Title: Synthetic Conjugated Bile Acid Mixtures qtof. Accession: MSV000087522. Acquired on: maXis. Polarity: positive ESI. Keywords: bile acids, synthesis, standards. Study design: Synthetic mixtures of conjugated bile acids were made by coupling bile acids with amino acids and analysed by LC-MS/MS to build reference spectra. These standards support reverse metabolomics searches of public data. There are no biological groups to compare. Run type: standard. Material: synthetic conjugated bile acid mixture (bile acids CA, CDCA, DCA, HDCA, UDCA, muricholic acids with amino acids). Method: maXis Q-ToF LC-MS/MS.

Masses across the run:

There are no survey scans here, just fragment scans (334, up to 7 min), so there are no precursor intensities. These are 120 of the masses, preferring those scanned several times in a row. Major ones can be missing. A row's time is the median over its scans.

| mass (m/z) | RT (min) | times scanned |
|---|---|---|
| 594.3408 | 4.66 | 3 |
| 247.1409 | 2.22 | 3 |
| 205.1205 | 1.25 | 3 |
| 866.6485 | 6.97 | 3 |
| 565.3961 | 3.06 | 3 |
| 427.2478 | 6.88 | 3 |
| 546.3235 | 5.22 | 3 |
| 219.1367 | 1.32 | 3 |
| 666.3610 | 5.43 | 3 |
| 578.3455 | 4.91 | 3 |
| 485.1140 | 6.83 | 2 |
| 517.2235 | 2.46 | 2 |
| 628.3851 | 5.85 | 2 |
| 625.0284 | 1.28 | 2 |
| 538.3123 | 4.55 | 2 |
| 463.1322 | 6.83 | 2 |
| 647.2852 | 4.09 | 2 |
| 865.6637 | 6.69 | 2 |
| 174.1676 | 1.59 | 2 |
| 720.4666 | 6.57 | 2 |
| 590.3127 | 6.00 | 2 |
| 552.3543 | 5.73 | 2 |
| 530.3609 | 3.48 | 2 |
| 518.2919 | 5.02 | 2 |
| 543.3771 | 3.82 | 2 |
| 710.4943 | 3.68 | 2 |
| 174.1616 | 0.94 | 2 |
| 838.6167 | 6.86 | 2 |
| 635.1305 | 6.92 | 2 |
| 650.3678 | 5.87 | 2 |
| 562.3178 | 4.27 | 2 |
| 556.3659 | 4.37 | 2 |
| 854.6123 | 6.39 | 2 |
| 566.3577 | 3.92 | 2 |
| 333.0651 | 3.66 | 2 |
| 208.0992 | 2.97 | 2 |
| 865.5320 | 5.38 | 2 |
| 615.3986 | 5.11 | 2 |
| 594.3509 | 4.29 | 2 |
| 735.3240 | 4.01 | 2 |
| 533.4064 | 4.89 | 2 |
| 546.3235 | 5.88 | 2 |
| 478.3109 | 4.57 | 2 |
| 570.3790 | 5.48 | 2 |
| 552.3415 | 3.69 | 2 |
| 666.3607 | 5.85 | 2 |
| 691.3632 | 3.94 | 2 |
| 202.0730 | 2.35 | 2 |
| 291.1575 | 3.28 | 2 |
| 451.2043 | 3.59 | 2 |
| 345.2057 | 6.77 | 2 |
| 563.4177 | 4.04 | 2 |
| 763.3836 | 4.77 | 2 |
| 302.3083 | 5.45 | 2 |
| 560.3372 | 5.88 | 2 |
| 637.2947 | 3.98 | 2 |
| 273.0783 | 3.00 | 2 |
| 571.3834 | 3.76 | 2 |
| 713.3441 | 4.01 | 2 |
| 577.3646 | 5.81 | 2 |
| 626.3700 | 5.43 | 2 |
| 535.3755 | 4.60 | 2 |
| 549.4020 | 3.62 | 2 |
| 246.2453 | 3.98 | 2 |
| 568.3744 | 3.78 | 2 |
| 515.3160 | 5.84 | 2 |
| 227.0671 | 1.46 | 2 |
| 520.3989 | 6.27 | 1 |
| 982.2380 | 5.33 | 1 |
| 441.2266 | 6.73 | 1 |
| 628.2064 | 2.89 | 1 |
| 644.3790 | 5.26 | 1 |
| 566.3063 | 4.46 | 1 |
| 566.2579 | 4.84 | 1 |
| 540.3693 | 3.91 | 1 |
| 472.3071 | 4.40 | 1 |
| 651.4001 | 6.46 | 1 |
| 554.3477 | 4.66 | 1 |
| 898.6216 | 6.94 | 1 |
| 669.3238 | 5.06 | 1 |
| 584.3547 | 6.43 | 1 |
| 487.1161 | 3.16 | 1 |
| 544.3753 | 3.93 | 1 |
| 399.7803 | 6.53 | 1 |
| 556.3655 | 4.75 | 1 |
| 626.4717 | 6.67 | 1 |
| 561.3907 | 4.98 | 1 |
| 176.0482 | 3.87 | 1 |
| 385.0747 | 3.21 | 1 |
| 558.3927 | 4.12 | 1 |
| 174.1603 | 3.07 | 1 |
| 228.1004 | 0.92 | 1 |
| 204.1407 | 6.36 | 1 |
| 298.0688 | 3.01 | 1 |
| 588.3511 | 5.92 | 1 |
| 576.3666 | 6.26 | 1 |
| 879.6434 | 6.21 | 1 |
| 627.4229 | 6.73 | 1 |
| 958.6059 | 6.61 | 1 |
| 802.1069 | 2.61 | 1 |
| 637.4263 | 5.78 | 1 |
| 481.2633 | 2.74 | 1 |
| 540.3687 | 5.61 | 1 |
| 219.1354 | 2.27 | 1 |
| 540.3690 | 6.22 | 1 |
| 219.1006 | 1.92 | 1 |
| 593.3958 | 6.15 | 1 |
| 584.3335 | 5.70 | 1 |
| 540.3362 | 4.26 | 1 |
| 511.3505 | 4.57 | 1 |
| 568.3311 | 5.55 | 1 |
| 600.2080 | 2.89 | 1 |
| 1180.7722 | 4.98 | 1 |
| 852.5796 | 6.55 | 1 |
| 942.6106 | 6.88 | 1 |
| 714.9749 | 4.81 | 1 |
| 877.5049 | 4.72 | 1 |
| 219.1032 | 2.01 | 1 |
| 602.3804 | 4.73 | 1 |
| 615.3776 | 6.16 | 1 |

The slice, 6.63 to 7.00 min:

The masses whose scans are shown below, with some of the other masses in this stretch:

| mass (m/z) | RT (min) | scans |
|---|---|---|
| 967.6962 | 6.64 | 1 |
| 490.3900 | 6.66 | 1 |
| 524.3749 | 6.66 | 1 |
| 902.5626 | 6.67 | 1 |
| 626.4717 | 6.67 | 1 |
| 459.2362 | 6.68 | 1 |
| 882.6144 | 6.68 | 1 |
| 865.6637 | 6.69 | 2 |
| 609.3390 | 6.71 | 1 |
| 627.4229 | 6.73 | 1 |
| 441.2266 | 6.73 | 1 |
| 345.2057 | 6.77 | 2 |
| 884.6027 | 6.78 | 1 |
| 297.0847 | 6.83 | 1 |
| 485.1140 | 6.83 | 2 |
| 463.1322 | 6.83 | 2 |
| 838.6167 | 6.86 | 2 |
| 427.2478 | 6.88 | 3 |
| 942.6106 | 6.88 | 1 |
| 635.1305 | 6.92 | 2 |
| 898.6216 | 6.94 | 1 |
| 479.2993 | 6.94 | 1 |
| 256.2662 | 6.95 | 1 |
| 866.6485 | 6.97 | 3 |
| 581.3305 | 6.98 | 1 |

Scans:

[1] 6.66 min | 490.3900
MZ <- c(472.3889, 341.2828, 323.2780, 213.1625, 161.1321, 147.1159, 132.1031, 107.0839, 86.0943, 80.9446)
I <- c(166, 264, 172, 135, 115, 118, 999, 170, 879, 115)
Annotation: Tentatively isoleucinolithocholic acid, CCC(C)C(NC(=O)CCC(C)C1CCC2C3CCC4CC(O)CCC4(C)C3CCC12C)C(=O)O or a related isomer (C30H51NO4, [M+H]+).

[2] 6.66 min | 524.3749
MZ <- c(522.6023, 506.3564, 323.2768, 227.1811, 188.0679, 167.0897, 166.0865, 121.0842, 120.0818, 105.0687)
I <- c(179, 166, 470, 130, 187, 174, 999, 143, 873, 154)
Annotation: Likely phenylalaninolithocholic acid, CC(CCC(=O)NC(Cc1ccccc1)C(=O)O)C1CCC2C3CCC4CC(O)CCC4(C)C3CCC12C or a close isomer (C33H49NO4, [M+H]+). Class: Steroids and steroid derivatives.
Peak formulas, by exact mass:
m/z 227.1811 C17H23+
m/z 166.0865 C9H12NO2+
m/z 120.0818 C8H10N+
Candidates for C33H49NO4 [M+H]+, with the chance of each:
phenylalaninolithocholic acid, CC(CCC(=O)NC(Cc1ccccc1)C(=O)O)C1CCC2C3CCC4CC(O)CCC4(C)C3CCC12C (0.47)
COC(=O)C(NC(=O)CCC(C)C1CCC2C3CCC4CC(O)CCC4(C)C3CCC12C)c1ccccc1 (0.09)
CC(CCC(=O)NC(CC(=O)O)c1ccccc1)C1CCC2C3CCC4CC(O)CCC4(C)C3CCC12C (0.07)
other (0.37)

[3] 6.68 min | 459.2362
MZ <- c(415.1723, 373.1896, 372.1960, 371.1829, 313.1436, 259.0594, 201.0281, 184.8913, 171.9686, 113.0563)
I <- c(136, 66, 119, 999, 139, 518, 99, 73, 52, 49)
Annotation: Ion formula probably C24H36NaO7+.
Peak formulas, by exact mass:
m/z 415.1723 C21H28NaO7+ loss of C3H8
m/z 372.1960 C22H28O5+•
m/z 371.1829 C20H28NaO5+ loss of C4H8O2
m/z 313.1436 C17H22NaO4+ loss of C7H14O3
m/z 259.0594 C12H12NaO5+

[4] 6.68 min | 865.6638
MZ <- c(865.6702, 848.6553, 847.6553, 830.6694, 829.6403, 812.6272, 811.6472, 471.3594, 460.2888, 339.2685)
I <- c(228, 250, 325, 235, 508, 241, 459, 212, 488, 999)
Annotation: Neutral losses: H2O to 847.6553.

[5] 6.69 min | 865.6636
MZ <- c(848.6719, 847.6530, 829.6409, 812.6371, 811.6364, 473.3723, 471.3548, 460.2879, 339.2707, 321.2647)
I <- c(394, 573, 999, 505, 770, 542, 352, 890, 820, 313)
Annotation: Neutral losses: H2O to 847.6530, 3 H2O to 811.6364.

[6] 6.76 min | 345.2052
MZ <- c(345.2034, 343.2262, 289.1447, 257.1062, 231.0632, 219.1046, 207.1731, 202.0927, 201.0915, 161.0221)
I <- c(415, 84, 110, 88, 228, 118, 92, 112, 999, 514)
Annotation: Ion formula probably C21H29O4+. This scan alone may not settle the call.
Peak formulas, by exact mass:
m/z 345.2034 precursor
m/z 289.1447 C17H21O4+ loss of C4H8
m/z 201.0915 C13H13O2+ loss of C8H16O2

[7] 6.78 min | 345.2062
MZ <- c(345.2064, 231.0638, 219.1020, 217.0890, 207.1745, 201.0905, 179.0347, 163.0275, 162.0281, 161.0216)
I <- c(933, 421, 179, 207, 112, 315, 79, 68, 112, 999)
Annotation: Ion formula probably C21H29O4+. This scan alone may not settle the call.

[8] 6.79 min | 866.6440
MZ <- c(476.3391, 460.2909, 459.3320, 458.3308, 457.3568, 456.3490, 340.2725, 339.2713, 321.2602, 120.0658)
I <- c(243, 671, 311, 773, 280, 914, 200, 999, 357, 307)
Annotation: By mass alone: 120.0658 C4H10NO3+.

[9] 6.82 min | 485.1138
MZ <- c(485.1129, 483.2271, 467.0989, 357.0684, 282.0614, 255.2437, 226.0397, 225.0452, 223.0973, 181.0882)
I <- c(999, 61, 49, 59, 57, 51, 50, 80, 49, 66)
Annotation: Ion formula probably C23H21F3N2NaO3S+. This ion alone may not settle the call.

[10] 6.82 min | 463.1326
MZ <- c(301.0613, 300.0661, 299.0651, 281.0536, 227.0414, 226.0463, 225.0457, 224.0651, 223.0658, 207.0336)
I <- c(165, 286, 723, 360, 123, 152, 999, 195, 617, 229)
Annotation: Unassigned.

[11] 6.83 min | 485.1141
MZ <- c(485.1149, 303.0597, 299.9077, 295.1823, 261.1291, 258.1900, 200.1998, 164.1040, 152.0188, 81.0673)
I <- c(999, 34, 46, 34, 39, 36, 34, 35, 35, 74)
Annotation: Ion formula probably C23H21F3N2NaO3S+. This ion alone may not settle the call.

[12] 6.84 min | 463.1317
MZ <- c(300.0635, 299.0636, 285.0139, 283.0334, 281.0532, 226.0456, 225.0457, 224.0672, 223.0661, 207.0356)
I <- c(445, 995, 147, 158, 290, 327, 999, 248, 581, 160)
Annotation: Not annotated.

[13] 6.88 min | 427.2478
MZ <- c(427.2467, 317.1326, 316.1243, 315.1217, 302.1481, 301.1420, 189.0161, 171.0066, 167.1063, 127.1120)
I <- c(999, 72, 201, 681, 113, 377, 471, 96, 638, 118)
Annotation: Ion formula probably C24H36NaO5+. This scan alone may not settle the call.
Peak formulas, by exact mass:
m/z 427.2467 precursor
m/z 315.1217 C16H20NaO5+ loss of C8H16
m/z 301.1420 C16H22NaO4+ loss of C8H14O
m/z 189.0161 C8H6NaO4+
m/z 127.1120 C8H15O+
Candidates for C24H36O5 [M+Na]+, with the chance of each:
2-O-octanoyl 1-O-octyl benzene-1,2-dicarboxylate, CCCCCCCCOC(=O)c1ccccc1C(=O)OC(=O)CCCCCCC (0.16)
other (0.84)

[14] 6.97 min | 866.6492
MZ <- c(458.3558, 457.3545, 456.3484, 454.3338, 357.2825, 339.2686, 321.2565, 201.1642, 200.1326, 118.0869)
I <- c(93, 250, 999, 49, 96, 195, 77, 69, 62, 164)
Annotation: By mass alone: 118.0869 C5H12NO2+. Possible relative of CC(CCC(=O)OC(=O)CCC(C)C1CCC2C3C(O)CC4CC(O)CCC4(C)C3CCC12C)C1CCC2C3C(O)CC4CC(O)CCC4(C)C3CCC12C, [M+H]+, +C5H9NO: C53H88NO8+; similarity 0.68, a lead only.

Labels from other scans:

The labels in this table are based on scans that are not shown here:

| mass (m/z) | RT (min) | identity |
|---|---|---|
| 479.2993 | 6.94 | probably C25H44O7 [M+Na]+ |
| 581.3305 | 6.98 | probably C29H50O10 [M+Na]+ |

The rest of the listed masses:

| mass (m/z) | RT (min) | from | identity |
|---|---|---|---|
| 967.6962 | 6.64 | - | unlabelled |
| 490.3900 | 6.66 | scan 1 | tentatively isoleucinolithocholic acid or an isomer, C30H51NO4 [M+H]+ |
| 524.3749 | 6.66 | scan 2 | likely phenylalaninolithocholic acid or an isomer, C33H49NO4 [M+H]+ |
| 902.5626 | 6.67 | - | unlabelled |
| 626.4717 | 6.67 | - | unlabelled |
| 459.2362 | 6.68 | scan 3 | tentatively C24H36NaO7+ |
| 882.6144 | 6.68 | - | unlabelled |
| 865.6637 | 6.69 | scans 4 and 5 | unlabelled |
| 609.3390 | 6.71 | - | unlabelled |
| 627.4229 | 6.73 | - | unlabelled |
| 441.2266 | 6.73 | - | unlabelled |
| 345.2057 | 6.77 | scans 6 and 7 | tentatively C21H29O4+ |
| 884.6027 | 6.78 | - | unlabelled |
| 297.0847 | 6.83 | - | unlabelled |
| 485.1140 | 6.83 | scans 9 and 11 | tentatively C23H21F3N2NaO3S+ |
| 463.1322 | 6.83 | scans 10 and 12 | unlabelled |
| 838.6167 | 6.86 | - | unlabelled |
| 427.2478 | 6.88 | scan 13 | tentatively C24H36NaO5+ |
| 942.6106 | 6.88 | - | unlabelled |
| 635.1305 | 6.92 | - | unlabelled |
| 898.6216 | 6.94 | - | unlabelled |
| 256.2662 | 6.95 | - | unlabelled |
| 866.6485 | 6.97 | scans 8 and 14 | unlabelled |